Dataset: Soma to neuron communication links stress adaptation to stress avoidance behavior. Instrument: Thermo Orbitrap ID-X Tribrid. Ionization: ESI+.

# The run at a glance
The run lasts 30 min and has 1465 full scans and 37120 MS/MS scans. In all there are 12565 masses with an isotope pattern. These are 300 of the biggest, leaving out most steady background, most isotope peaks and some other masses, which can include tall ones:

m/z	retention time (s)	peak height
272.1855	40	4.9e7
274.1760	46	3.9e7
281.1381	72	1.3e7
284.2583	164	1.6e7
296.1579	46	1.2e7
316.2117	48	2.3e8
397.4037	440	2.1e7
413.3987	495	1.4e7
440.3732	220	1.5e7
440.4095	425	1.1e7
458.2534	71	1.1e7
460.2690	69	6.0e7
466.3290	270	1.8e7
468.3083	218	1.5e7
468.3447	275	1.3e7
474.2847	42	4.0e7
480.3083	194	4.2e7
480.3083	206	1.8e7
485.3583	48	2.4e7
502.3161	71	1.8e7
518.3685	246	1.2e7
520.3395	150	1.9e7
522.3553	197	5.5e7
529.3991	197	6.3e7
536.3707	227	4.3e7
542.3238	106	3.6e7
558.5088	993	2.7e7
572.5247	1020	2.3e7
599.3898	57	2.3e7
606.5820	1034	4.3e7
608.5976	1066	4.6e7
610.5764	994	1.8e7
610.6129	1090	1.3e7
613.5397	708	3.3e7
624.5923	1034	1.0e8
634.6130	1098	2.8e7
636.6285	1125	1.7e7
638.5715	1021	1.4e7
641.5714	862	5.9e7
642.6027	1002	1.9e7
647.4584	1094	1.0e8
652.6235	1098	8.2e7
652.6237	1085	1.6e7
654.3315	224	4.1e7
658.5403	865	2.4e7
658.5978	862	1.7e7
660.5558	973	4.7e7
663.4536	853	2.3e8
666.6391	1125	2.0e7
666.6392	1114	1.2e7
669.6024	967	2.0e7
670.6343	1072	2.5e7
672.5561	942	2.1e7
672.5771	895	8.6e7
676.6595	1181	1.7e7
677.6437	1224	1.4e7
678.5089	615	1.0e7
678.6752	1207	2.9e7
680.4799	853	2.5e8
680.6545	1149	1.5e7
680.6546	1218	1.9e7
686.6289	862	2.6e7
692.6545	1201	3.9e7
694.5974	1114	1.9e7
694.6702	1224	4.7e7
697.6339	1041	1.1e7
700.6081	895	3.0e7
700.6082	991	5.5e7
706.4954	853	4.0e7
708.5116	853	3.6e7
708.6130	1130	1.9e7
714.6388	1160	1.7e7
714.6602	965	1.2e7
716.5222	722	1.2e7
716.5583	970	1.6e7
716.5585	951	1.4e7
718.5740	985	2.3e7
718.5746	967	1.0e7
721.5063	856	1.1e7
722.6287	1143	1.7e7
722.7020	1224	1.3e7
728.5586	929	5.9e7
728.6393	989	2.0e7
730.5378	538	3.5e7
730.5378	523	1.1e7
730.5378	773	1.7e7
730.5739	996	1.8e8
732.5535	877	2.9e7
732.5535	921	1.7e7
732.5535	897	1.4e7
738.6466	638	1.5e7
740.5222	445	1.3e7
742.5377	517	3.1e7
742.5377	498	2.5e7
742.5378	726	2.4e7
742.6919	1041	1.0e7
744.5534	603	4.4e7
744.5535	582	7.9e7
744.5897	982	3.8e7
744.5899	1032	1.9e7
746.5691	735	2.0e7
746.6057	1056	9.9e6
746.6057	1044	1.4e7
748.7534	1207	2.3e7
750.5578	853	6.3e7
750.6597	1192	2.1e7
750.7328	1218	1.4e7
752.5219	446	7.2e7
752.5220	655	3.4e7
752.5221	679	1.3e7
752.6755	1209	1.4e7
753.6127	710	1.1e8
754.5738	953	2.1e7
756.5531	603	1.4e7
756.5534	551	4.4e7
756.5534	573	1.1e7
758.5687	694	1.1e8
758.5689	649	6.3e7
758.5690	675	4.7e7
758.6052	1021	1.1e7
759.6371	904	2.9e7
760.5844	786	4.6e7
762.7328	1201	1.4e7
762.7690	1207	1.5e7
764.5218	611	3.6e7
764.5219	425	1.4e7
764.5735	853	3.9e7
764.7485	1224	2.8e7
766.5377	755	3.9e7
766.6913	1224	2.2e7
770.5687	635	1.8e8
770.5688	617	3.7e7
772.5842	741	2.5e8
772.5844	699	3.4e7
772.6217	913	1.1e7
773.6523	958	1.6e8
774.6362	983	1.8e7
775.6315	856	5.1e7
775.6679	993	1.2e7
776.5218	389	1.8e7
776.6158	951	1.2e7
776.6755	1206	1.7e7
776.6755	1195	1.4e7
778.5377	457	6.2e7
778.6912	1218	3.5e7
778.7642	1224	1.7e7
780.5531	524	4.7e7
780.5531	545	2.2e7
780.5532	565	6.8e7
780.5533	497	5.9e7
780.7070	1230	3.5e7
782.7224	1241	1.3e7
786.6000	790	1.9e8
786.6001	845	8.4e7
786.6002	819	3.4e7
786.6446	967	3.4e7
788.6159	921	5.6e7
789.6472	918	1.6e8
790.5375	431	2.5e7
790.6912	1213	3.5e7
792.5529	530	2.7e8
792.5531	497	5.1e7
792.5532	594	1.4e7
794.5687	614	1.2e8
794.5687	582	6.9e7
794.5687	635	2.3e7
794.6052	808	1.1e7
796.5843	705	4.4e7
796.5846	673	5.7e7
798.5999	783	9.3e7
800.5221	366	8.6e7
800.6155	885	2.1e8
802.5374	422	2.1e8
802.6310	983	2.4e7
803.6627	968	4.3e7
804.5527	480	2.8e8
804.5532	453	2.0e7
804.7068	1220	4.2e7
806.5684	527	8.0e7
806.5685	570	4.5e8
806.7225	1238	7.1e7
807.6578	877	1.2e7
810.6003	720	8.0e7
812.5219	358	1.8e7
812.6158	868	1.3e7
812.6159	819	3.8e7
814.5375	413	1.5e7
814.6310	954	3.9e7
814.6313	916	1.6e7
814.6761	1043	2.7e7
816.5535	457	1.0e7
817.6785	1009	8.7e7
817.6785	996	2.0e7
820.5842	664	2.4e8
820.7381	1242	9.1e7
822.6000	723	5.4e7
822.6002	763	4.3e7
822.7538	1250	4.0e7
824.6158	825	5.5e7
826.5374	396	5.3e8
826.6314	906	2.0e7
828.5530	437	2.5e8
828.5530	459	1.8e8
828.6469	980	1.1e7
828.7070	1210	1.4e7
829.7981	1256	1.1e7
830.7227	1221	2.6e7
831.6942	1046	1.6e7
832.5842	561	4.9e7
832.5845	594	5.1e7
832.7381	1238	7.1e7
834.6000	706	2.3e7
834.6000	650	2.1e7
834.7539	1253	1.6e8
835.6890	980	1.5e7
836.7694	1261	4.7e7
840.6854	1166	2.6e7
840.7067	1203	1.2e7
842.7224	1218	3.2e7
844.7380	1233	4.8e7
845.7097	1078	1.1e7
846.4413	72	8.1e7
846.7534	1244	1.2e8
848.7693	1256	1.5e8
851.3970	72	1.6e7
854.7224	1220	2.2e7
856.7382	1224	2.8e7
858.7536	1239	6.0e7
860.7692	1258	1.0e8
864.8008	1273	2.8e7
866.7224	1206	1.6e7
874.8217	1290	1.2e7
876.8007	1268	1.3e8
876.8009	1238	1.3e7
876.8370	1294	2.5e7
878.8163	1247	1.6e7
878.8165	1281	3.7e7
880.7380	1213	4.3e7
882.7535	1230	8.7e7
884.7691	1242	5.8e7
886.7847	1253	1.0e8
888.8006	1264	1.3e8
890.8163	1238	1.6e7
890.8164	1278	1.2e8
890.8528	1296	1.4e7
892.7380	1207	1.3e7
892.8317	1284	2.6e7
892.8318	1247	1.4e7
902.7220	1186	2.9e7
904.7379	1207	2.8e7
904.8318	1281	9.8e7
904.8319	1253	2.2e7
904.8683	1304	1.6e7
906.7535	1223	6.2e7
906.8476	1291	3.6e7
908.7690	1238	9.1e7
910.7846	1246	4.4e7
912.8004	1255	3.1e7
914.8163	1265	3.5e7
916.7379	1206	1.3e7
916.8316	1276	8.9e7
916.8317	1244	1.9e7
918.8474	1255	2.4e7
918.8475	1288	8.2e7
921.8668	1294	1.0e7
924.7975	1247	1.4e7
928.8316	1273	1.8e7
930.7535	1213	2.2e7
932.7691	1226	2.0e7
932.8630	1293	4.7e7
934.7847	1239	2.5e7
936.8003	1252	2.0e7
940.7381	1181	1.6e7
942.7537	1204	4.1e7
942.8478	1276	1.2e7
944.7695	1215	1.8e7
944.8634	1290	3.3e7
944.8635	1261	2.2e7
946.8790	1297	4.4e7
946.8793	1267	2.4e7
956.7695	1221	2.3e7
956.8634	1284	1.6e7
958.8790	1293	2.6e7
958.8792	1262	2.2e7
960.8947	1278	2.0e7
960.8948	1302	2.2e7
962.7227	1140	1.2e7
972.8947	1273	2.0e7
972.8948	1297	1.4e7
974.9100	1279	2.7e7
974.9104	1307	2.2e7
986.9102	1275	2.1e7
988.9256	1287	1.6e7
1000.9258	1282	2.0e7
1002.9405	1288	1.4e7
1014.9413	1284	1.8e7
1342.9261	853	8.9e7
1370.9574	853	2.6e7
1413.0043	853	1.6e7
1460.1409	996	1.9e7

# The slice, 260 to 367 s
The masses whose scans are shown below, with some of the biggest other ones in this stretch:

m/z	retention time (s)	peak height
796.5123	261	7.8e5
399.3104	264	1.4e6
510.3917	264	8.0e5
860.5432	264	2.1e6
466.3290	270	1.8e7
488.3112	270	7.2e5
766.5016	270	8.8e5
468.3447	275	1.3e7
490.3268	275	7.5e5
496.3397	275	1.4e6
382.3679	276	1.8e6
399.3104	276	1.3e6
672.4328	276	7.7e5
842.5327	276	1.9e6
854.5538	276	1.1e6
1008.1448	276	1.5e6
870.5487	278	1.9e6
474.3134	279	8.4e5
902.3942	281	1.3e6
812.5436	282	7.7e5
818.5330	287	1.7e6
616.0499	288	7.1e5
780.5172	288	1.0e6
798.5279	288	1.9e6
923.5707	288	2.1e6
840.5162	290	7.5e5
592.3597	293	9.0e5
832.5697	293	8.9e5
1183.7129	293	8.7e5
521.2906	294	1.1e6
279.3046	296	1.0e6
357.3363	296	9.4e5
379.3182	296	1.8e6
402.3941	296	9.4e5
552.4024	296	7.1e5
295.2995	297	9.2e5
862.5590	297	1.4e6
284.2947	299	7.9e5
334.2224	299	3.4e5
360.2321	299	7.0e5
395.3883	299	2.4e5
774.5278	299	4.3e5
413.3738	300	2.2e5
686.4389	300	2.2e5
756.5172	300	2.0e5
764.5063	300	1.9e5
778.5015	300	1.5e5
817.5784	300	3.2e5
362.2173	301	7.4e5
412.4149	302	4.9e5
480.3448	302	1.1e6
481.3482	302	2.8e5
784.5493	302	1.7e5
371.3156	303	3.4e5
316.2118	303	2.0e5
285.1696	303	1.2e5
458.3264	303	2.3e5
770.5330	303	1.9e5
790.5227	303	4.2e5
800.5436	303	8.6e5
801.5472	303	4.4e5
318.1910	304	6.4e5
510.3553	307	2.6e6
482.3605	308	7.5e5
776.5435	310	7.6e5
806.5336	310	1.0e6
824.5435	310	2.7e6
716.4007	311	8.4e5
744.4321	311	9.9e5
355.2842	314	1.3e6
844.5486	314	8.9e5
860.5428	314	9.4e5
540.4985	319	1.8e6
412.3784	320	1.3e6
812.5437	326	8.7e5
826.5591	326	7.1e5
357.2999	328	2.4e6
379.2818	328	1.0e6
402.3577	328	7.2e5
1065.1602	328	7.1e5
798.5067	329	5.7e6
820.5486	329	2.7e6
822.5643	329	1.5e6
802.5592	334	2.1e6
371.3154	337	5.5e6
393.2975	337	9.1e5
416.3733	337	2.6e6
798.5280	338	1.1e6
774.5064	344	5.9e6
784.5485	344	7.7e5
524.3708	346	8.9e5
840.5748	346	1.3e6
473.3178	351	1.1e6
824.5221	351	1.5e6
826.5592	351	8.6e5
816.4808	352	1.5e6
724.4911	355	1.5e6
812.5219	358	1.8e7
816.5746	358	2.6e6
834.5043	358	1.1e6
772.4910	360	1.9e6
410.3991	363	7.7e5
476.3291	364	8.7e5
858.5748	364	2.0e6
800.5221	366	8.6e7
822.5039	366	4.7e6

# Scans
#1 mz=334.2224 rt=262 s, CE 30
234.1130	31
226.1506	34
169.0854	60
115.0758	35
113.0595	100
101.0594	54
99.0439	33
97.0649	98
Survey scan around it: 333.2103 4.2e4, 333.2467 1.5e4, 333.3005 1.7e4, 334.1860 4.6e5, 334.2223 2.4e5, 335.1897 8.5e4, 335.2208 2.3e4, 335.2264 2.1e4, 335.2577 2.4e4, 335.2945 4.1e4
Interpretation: Likely formula C16H28O6 ([M+NH4]+, ion C16H32NO6+). The spectrum may be mixed.
Annotated peaks: 97.0649 = C6H9O+; 99.0439 = C5H7O2+; 101.0594 = C5H9O2+; 113.0595 = C6H9O2+; 115.0758 = C6H11O2+; 169.0854 = C9H13O3+

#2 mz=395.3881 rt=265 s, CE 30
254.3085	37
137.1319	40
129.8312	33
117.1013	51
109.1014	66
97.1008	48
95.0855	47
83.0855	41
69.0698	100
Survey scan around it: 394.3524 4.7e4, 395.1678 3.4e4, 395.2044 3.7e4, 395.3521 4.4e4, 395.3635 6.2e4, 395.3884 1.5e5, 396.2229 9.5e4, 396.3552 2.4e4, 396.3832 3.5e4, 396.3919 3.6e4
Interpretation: Tentative composition C26H51O2+. The spectrum may be mixed.
Annotated peaks: 69.0698 = C5H9+; 83.0855 = C6H11+; 95.0855 = C7H11+; 97.1008 = C7H13+; 109.1014 = C8H13+; 137.1319 = C10H17+

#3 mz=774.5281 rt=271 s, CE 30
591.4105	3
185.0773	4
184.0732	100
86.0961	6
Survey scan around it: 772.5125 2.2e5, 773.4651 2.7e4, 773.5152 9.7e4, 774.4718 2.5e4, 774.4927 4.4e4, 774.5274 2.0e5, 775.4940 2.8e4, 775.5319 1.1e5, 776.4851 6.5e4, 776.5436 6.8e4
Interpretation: A weak lead: PS 35:2, C41H76NO10P, [M+H]+. This scan alone may not settle the call.
Annotated peaks: 86.0961 = C5H12N+; 184.0732 = C5H15NO4P+

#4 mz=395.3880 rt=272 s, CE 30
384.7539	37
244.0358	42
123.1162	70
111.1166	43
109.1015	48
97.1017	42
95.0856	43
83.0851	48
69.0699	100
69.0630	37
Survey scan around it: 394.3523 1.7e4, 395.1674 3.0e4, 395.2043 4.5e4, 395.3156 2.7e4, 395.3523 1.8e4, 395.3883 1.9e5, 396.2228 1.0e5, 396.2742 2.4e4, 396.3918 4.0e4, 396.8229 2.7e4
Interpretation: Ion formula C26H51O2+; adduct and structure open.
Annotated peaks: 69.0699 = C5H9+; 83.0851 = C6H11+; 95.0856 = C7H11+; 97.1017 = C7H13+; 109.1015 = C8H13+; 111.1166 = C8H15+; 123.1162 = C9H15+

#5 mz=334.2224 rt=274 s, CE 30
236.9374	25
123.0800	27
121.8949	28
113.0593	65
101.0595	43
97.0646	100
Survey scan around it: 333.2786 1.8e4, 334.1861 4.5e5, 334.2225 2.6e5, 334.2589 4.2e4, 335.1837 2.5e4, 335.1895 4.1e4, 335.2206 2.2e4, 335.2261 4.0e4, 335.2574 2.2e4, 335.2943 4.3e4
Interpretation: Likely formula C16H28O6 ([M+NH4]+, ion C16H32NO6+). The spectrum may be mixed.
Annotated peaks: 97.0646 = C6H9O+; 101.0595 = C5H9O2+; 113.0593 = C6H9O2+; 123.0800 = C8H11O+

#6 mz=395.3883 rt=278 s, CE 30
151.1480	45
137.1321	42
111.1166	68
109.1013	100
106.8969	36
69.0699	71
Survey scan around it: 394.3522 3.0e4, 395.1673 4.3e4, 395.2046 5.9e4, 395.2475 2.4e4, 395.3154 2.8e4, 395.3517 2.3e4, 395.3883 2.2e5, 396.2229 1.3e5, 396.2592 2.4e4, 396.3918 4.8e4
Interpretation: Ion formula C26H51O2+; adduct and structure open.
Annotated peaks: 69.0699 = C5H9+; 109.1013 = C8H13+; 111.1166 = C8H15+; 137.1321 = C10H17+; 151.1480 = C11H19+

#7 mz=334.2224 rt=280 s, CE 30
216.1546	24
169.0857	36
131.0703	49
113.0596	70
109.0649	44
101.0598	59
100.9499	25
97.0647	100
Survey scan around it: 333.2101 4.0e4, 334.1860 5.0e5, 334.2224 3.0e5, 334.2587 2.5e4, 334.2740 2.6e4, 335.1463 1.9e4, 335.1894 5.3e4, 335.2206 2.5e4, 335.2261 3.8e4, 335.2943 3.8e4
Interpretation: Likely formula C16H28O6 ([M+NH4]+, ion C16H32NO6+). The spectrum may be mixed.
Annotated peaks: 97.0647 = C6H9O+; 101.0598 = C5H9O2+; 109.0649 = C7H9O+; 113.0596 = C6H9O2+; 131.0703 = C6H11O3+; 169.0857 = C9H13O3+

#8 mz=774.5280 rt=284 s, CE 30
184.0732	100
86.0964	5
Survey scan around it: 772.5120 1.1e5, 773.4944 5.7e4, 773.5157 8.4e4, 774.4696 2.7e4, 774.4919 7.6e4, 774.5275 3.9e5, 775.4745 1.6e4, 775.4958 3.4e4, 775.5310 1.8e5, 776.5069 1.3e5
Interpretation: Tentative composition C41H77NO10P+. This ion alone may not settle the call.
Annotated peaks: 86.0964 = C5H12N+; 184.0732 = C5H15NO4P+

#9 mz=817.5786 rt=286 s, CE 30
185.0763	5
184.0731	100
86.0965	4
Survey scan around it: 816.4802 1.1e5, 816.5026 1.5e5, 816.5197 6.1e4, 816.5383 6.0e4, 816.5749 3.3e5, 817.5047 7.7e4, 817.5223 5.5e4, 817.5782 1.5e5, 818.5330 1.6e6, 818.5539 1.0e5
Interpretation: A weak lead: PC 36:3;O2, C44H82NO10P, [M+H]+. What was isolated is the M+1 isotope of that ion. The spectrum may be mixed.

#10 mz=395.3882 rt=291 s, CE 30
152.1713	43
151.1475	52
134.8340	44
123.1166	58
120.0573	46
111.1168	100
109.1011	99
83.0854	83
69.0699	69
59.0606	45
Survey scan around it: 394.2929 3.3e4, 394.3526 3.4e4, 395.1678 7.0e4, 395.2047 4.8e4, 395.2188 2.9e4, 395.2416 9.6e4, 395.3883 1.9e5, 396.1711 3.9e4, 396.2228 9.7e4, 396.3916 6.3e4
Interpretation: Ion formula C26H51O2+; adduct and structure open.
Annotated peaks: 69.0699 = C5H9+; 83.0854 = C6H11+; 109.1011 = C8H13+; 111.1168 = C8H15+; 123.1166 = C9H15+; 151.1475 = C11H19+

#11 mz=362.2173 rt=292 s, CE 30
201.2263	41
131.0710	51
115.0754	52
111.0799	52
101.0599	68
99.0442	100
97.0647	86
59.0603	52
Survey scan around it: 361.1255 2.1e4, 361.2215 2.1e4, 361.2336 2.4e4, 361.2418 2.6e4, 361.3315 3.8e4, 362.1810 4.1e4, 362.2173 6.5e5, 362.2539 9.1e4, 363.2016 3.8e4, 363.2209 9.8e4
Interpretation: Ion formula C17H32NO7+; adduct and structure open.
Annotated peaks: 97.0647 = C6H9O+; 99.0442 = C5H7O2+; 101.0599 = C5H9O2+; 111.0799 = C7H11O+; 115.0754 = C6H11O2+
Chance of each structure for C17H28O7 [M+NH4]+: 0.11 [6-oxo-6-(2-prop-2-enoyloxyethoxy)hexyl] 6-hydroxyhexanoate, C=CC(=O)OCCOC(=O)CCCCCOC(=O)CCCCCO; 0.04 C=CC(=O)OCCCOC(C1COC(C)(C)O1)C1COC(C)(C)O1; 0.85 not listed

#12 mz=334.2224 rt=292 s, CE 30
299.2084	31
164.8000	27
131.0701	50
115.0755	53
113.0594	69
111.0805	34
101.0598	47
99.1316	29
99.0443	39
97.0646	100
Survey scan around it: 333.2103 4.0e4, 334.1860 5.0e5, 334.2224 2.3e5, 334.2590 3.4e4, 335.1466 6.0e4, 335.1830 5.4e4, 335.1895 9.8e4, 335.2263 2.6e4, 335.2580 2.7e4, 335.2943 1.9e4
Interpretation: Ion formula C16H32NO6+; adduct and structure open.
Annotated peaks: 97.0646 = C6H9O+; 99.0443 = C5H7O2+; 101.0598 = C5H9O2+; 111.0805 = C7H11O+; 113.0594 = C6H9O2+; 115.0755 = C6H11O2+; 131.0701 = C6H11O3+

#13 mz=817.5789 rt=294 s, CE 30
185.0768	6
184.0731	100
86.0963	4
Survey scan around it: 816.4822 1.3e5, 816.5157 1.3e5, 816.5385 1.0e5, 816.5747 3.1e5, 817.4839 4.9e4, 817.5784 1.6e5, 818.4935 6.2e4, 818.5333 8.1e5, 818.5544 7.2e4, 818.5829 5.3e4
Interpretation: Likely the lipid PC 36:3;O2 (C44H82NO10P, [M+H]+). What was isolated is the M+1 isotope of that ion.

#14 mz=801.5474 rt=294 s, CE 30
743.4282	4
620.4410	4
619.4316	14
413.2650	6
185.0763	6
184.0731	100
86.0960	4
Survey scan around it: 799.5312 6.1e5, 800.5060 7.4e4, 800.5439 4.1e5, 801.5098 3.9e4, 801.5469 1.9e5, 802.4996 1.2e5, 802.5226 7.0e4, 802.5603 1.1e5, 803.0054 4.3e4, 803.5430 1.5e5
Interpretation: Tentative composition C43H79NO10P+.

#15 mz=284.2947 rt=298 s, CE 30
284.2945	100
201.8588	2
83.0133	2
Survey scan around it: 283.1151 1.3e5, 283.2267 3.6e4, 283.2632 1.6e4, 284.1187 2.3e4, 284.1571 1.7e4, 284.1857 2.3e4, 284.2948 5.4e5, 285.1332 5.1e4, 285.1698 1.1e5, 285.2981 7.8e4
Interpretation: Tentative composition C18H38NO+. This scan alone may not settle the call.

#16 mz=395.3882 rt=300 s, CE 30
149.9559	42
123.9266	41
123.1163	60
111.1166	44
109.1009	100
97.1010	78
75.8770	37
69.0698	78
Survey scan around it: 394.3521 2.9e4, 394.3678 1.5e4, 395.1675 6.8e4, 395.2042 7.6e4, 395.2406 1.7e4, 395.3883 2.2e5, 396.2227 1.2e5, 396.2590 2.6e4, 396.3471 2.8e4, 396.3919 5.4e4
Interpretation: Ion formula C26H51O2+; adduct and structure open.
Annotated peaks: 69.0698 = C5H9+; 97.1010 = C7H13+; 109.1009 = C8H13+; 111.1166 = C8H15+; 123.1163 = C9H15+

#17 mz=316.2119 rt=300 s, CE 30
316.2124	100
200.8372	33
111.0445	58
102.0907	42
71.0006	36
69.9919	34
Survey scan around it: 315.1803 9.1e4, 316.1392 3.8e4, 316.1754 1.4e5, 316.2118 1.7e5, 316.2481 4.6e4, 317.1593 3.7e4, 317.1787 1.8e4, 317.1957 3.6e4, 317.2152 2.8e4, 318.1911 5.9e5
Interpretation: Tentative composition C16H30NO5+. The spectrum may be mixed.
Annotated peaks: 69.9919 = C2NO2+; 102.0907 = C5H12NO+; 111.0445 = C6H7O2+; 316.2124 = C16H30NO5+ (precursor)

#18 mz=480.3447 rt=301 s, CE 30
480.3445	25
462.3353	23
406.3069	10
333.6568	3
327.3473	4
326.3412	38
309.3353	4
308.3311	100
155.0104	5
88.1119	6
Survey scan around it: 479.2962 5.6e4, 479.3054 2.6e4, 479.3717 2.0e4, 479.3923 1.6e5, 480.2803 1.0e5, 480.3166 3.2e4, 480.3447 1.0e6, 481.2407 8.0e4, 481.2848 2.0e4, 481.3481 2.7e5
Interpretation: Likely the lipid LPE O-19:1 (C24H50NO6P, [M+H]+).
Annotated peaks: 88.1119 = C5H14N+; 155.0104 = C3H8O5P+; 308.3311 = C21H42N+; 326.3412 = C21H44NO+; 406.3069 = C21H45NO4P+; 480.3445 = C24H51NO6P+ (precursor)

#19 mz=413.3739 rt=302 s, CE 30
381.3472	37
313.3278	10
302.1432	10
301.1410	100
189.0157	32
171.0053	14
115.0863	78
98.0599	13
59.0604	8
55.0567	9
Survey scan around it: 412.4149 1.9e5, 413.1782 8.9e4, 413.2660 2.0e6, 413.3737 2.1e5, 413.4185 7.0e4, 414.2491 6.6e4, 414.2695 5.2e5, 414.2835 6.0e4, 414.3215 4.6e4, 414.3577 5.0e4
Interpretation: Mass differences fit CH4O to 381.3472. Low-mass fragments fit 115.0863 C5H11N2O+, 98.0599 C5H8NO+, 59.0604 C2H7N2+. The spectrum may be mixed.

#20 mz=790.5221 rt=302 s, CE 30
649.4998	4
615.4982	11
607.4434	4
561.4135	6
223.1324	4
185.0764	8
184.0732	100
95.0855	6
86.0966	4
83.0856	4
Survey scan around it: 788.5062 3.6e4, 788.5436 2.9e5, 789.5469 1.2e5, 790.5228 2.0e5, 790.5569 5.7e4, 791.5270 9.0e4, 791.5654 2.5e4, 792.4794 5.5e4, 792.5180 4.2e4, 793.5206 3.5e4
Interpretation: Tentative composition C41H77NO11P+.
Annotated peaks: 95.0855 = C7H11+; 184.0732 = C5H15NO4P+; 561.4135 = C34H57O6+; 615.4982 = C39H67O5+
Chance of each structure for C41H77NO11P [M+H]+: 0.10 CCCCCCCCCCCCCCC(=O)OCC(COP(=O)(O)OCC[N+](C)(C)C)OC(=O)CC=CCC1C(O)CC(O)C1C=CC(O)CCCCC; 0.10 CCCCCCCCCCCCCCC(=O)OC(COC(=O)CC=CCC1C(O)CC(O)C1C=CC(O)CCCCC)COP(=O)(O)OCC[N+](C)(C)C; 0.04 CCCCCCCCCCCCCCCC(=O)OCC(COP(=O)(O)OCC[N+](C)(C)C)OC(=O)CCCCCCCC(C=CC=O)OC1CCCCO1; 0.76 not listed

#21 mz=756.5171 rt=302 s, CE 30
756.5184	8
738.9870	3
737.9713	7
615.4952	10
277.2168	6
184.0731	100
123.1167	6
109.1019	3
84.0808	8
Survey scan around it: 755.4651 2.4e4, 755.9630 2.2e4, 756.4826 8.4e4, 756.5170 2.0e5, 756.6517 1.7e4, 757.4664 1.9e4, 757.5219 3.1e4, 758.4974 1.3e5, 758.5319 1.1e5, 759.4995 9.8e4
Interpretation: Ion formula C41H75NO9P+; adduct and structure open. Class: Glycerophospholipids.
Annotated peaks: 84.0808 = C5H10N+; 123.1167 = C9H15+; 184.0731 = C5H15NO4P+; 615.4952 = C39H67O5+; 756.5184 = C41H75NO9P+ (precursor)

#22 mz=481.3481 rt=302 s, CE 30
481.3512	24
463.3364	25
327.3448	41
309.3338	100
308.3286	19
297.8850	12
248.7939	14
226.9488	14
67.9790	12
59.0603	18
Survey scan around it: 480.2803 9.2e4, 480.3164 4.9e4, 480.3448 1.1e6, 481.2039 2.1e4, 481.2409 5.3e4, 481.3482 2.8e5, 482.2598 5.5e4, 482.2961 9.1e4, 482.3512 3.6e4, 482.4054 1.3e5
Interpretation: Ion formula C24H51NO6P+; adduct and structure open. What was isolated is the M+1 isotope of that ion.

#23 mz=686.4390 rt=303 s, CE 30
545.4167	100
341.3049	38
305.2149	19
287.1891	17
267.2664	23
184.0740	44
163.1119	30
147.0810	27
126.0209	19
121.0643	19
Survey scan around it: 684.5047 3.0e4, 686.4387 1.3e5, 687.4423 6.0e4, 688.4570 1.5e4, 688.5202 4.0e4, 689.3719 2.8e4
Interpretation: Low-mass fragments fit 163.1119 C11H15O+, 121.0643 C8H9O+.

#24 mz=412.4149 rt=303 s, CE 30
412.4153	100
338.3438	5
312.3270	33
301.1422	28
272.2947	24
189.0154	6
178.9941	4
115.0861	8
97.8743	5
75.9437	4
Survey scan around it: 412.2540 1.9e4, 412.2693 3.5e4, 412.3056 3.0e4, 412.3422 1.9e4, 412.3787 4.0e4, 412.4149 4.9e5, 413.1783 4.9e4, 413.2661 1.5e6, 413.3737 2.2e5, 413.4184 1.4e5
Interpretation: Tentative composition C26H54NO2+. This scan alone may not settle the call.

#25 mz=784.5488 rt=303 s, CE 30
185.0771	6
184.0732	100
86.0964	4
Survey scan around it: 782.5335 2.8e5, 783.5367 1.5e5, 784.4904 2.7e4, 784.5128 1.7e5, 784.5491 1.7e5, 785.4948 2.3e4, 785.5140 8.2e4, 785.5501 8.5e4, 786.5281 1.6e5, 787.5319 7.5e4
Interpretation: Tentative composition C43H79NO9P+.
Annotated peaks: 184.0732 = C5H15NO4P+

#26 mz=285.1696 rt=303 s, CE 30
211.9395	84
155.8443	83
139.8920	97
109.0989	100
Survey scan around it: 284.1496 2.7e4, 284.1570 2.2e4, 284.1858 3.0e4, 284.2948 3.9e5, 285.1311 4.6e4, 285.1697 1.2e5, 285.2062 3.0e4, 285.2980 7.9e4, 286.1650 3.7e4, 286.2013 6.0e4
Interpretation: Tentative composition C15H25O5+. This ion alone may not settle the call. The spectrum may be mixed.

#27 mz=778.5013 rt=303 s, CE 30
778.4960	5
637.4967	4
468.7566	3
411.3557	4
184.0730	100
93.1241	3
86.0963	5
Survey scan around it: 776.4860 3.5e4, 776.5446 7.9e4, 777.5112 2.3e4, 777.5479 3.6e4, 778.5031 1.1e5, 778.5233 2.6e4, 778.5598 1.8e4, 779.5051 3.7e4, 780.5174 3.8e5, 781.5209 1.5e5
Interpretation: Ion formula C41H74NNaO9P+; adduct and structure open. Class: Glycerophospholipids. This ion alone may not settle the call.
Annotated peaks: 86.0963 = C5H12N+; 778.4960 = C41H74NNaO9P+ (precursor)

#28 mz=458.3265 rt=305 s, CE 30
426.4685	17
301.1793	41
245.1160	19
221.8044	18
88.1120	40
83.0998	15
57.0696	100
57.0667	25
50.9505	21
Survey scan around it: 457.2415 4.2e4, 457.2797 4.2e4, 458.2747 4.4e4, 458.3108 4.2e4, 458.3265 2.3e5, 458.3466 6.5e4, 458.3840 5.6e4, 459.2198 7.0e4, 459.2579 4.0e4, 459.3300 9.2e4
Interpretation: Low-mass fragments fit 88.1120 C5H14N+, 57.0696 C4H9+. The spectrum may be mixed.

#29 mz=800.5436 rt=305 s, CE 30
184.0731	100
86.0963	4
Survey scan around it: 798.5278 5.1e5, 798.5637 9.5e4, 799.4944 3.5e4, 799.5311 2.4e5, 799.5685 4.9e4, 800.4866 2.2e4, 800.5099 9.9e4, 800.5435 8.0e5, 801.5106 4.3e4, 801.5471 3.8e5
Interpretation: Likely formula C43H78NO10P ([M+H]+, ion C43H79NO10P+). Class: Glycerophospholipids.
Annotated peaks: 184.0731 = C5H15NO4P+

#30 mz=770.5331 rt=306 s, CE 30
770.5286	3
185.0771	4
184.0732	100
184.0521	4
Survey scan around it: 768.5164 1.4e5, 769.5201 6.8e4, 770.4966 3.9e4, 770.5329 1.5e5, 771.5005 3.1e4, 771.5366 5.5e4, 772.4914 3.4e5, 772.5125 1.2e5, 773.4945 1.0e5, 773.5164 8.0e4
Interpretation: Likely formula C42H76NO9P ([M+H]+, ion C42H77NO9P+). Class: Glycerophospholipids.
Annotated peaks: 184.0732 = C5H15NO4P+; 770.5286 = C42H77NO9P+ (precursor)

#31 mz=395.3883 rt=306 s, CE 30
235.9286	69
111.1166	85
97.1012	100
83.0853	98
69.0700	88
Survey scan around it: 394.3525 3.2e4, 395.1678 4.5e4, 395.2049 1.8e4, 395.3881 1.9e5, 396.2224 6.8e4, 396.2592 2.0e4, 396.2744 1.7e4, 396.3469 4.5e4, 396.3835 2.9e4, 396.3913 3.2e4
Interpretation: Likely formula C26H50O2 ([M+H]+, ion C26H51O2+).
Annotated peaks: 69.0700 = C5H9+; 83.0853 = C6H11+; 97.1012 = C7H13+; 111.1166 = C8H15+

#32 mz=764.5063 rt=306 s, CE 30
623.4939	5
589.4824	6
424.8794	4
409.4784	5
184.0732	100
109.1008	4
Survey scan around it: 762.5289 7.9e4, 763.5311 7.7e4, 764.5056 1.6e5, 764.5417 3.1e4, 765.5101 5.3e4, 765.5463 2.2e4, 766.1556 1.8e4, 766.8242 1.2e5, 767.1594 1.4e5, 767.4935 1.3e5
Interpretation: Tentative composition C39H75NO11P+. This scan alone may not settle the call.
Annotated peaks: 184.0732 = C5H15NO4P+; 589.4824 = C37H65O5+

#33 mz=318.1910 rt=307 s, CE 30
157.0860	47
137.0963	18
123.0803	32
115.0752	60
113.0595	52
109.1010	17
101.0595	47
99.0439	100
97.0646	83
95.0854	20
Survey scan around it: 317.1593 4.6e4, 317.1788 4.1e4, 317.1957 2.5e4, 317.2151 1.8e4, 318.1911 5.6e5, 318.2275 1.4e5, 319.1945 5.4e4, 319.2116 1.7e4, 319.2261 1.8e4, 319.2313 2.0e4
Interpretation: Ion formula C15H28NO6+; adduct and structure open.
Annotated peaks: 95.0854 = C7H11+; 97.0646 = C6H9O+; 99.0439 = C5H7O2+; 101.0595 = C5H9O2+; 109.1010 = C8H13+; 113.0595 = C6H9O2+; 115.0752 = C6H11O2+; 123.0803 = C8H11O+; 137.0963 = C9H13O+; 157.0860 = C8H13O3+

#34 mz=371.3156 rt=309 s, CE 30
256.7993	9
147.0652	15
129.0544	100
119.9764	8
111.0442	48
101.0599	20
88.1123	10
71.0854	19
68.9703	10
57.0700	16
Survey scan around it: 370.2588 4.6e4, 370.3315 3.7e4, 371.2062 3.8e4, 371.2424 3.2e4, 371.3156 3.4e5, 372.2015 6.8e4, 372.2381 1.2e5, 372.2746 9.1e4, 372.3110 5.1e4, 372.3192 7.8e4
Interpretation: [M+H]+, C22H42O4, CCCCC(CC)COC(=O)CCCCC(=O)OCC(CC)CCCC, Di(2-ethylhexyl) adipate [level 2] Regioisomers cannot be ruled out by MS2. (Lipids and lipid-like molecules > Fatty Acyls).
Annotated peaks: 57.0700 = C4H9+ (*CCCC); 71.0854 = C5H11+; 101.0599 = C5H9O2+; 111.0442 = C6H7O2+; 129.0544 = C6H9O3+; 147.0652 = C6H11O4+

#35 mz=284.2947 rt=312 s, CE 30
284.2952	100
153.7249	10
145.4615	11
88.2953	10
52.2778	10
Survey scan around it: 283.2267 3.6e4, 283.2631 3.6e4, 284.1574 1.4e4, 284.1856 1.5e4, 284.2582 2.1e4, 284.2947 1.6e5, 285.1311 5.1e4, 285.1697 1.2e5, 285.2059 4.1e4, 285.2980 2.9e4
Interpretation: Tentative composition C18H38NO+. This scan alone may not settle the call.

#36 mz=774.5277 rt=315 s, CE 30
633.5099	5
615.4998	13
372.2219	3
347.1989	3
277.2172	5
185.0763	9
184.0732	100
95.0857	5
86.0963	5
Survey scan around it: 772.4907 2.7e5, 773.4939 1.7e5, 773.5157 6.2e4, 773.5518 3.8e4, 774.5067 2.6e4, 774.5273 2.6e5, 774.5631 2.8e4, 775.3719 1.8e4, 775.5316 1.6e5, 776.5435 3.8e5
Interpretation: Tentative composition C41H77NO10P+.
Annotated peaks: 86.0963 = C5H12N+; 95.0857 = C7H11+; 184.0732 = C5H15NO4P+

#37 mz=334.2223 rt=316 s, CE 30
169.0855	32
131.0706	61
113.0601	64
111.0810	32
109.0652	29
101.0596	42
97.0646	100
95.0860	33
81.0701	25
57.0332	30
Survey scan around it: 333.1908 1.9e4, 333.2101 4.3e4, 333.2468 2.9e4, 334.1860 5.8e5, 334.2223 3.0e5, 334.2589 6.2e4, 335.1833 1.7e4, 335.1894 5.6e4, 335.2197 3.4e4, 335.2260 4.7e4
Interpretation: Likely formula C16H28O6 ([M+NH4]+, ion C16H32NO6+). The spectrum may be mixed.
Annotated peaks: 57.0332 = C3H5O+; 81.0701 = C6H9+; 95.0860 = C7H11+; 97.0646 = C6H9O+; 101.0596 = C5H9O2+; 109.0652 = C7H9O+; 111.0810 = C7H11O+; 113.0601 = C6H9O2+; 131.0706 = C6H11O3+; 169.0855 = C9H13O3+

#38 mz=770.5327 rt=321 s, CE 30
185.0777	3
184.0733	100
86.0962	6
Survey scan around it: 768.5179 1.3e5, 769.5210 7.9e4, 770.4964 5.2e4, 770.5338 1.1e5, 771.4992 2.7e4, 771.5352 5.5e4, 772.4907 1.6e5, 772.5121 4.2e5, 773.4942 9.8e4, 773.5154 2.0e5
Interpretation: A weak lead: PC 34:4;O, C42H76NO9P, [M+H]+.
Annotated peaks: 86.0962 = C5H12N+; 184.0733 = C5H15NO4P+

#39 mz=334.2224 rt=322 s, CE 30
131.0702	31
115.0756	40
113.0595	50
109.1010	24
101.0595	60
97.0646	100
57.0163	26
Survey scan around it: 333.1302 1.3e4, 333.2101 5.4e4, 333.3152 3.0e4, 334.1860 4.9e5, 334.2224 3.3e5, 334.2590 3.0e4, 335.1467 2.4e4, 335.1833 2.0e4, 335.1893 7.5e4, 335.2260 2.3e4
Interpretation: Likely formula C16H28O6 ([M+NH4]+, ion C16H32NO6+). The spectrum may be mixed.
Annotated peaks: 97.0646 = C6H9O+; 101.0595 = C5H9O2+; 109.1010 = C8H13+; 113.0595 = C6H9O2+; 115.0756 = C6H11O2+; 131.0702 = C6H11O3+

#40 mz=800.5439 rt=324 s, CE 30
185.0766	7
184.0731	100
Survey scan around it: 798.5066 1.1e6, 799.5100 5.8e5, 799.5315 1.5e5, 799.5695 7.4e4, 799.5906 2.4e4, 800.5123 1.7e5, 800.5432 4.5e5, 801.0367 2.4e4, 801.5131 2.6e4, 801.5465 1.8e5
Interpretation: Likely formula C43H78NO10P ([M+H]+, ion C43H79NO10P+). Class: Glycerophospholipids.
Annotated peaks: 184.0731 = C5H15NO4P+

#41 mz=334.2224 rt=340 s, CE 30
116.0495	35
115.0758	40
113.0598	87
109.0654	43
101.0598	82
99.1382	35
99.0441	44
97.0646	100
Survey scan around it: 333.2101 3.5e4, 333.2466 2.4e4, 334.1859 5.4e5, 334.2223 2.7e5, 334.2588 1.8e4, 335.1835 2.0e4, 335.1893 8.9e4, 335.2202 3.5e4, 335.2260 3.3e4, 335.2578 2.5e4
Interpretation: Ion formula C16H32NO6+; adduct and structure open.
Annotated peaks: 97.0646 = C6H9O+; 99.0441 = C5H7O2+; 101.0598 = C5H9O2+; 109.0654 = C7H9O+; 113.0598 = C6H9O2+; 115.0758 = C6H11O2+

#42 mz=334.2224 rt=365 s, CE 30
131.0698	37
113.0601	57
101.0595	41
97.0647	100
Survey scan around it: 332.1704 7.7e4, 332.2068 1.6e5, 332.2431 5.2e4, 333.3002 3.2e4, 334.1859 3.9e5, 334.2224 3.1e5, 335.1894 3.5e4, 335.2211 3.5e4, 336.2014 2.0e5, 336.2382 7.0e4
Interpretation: Ion formula C16H32NO6+; adduct and structure open.
Annotated peaks: 97.0647 = C6H9O+; 101.0595 = C5H9O2+; 113.0601 = C6H9O2+; 131.0698 = C6H11O3+

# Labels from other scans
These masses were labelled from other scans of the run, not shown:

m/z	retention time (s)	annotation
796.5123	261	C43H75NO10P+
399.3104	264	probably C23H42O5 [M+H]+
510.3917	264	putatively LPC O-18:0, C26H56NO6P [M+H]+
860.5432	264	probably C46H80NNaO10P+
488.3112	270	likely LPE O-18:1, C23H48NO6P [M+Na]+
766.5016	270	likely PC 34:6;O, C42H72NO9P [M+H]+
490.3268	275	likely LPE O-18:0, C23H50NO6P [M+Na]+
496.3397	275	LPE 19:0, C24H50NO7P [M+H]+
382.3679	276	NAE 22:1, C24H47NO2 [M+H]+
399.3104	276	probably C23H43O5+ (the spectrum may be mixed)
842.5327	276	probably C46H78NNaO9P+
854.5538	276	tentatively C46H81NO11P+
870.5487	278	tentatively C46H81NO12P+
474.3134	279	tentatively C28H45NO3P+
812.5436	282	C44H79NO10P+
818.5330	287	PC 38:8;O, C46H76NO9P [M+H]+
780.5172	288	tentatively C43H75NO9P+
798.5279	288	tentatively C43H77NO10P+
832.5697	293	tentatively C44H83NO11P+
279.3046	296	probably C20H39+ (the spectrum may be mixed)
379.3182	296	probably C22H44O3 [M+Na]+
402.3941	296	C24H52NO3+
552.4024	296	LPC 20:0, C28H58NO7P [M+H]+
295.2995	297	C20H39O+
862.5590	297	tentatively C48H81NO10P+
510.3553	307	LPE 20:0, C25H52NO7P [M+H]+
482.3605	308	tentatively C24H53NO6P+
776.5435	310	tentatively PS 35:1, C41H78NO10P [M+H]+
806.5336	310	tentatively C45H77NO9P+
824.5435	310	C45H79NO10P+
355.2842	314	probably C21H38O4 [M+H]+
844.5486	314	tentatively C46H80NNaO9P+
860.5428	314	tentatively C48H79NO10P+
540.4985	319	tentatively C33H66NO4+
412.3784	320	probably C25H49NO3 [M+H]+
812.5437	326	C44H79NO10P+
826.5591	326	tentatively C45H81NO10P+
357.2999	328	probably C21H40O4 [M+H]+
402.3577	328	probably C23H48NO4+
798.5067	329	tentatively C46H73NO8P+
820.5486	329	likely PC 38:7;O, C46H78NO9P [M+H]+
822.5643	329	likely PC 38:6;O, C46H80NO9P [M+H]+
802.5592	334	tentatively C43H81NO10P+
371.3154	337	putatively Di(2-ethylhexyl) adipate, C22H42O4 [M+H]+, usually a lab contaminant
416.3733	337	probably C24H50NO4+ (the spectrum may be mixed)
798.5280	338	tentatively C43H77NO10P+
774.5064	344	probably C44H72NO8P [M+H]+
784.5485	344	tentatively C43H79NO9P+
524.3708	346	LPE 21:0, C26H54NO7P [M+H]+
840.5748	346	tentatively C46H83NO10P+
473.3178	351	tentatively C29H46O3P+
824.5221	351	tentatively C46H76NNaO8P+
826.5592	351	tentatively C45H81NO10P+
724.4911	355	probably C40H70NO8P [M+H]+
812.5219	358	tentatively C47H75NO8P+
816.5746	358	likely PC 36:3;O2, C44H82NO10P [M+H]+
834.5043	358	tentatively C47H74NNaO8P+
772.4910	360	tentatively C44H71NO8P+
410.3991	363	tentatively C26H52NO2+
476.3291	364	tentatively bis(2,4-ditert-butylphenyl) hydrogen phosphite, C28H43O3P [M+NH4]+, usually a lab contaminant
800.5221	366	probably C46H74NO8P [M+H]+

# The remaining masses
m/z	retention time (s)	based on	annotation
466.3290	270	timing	probably [M+H]+ of the molecule that gives 488.3112 (likely LPE O-18:1)
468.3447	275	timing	probably [M+H]+ of the molecule that gives 490.3268 (likely LPE O-18:0)
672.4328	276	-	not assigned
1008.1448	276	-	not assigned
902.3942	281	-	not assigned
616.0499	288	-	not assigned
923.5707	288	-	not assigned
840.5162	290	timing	probably [M+Na]+ of the molecule that gives 818.5330 (PC 38:8;O)
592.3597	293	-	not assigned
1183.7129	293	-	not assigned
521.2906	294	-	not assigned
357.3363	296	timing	probably [M+H]+ of the molecule that gives 379.3182 (C22H44O3)
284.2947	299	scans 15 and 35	tentatively C18H38NO+
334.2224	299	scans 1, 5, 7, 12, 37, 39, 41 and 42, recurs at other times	probably C16H28O6 [M+NH4]+ (the spectrum may be mixed) (perhaps background, or a peak's tail)
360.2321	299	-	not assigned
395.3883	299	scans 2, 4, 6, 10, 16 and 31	probably C26H50O2 [M+H]+
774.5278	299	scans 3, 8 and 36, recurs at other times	tentatively PS 35:2, C41H76NO10P [M+H]+ (perhaps background, or a peak's tail)
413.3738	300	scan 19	not assigned
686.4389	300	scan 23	not assigned
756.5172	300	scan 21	C41H75NO9P+
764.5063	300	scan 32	tentatively C39H75NO11P+
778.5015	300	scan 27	probably C41H74NNaO9P+
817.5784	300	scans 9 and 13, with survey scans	probably an isotope peak of 816.5747
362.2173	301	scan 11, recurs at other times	C17H32NO7+ (perhaps background, or a peak's tail)
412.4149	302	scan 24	tentatively C26H54NO2+
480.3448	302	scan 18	likely LPE O-19:1, C24H50NO6P [M+H]+
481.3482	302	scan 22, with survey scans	probably an isotope peak of 480.3448
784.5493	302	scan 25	tentatively C43H79NO9P+
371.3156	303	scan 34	putatively Di(2-ethylhexyl) adipate, C22H42O4 [M+H]+, usually a lab contaminant
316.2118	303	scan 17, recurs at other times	tentatively C16H30NO5+ (the spectrum may be mixed) (perhaps background, or a peak's tail)
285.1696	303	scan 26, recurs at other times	tentatively C15H25O5+ (the spectrum may be mixed) (perhaps background, or a peak's tail)
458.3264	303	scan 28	not assigned
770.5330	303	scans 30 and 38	tentatively PC 34:4;O, C42H76NO9P [M+H]+
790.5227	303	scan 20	tentatively C41H77NO11P+
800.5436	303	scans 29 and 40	probably C43H78NO10P [M+H]+
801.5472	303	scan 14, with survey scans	probably an isotope peak of 800.5436
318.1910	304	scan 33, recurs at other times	C15H28NO6+ (perhaps background, or a peak's tail)
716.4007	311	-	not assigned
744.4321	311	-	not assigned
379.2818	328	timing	probably [M+Na]+ of the molecule that gives 357.2999 (C21H40O4)
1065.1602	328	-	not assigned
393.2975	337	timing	probably [M+Na]+ of the molecule that gives 371.3154 (putatively Di(2-ethylhexyl) adipate), usually a lab contaminant
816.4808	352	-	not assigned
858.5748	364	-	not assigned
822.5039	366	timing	probably [M+Na]+ of the molecule that gives 800.5221 (C46H74NO8P)

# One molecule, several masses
- At 270 s, 2 masses probably come from one molecule, likely LPE O-18:1 (C23H48NO6P): 488.3112 [M+Na]+ and 466.3290 [M+H]+.
- At 275 s, 2 masses probably come from one molecule, likely LPE O-18:0 (C23H50NO6P): 490.3268 [M+Na]+ and 468.3447 [M+H]+.
- At 287 s, 2 masses probably come from one molecule, PC 38:8;O (C46H76NO9P): 818.5330 [M+H]+ and 840.5162 [M+Na]+.
- At 296 s, 2 masses probably come from one molecule, C22H44O3: 379.3182 [M+Na]+ and 357.3363 [M+H]+.
- At 328 s, 2 masses probably come from one molecule, C21H40O4: 357.2999 [M+H]+ and 379.2818 [M+Na]+.
- At 337 s, 2 masses probably come from one molecule, putatively Di(2-ethylhexyl) adipate (C22H42O4), usually a lab contaminant: 371.3154 [M+H]+ and 393.2975 [M+Na]+.
- At 366 s, 2 masses probably come from one molecule, C46H74NO8P: 800.5221 [M+H]+ and 822.5039 [M+Na]+.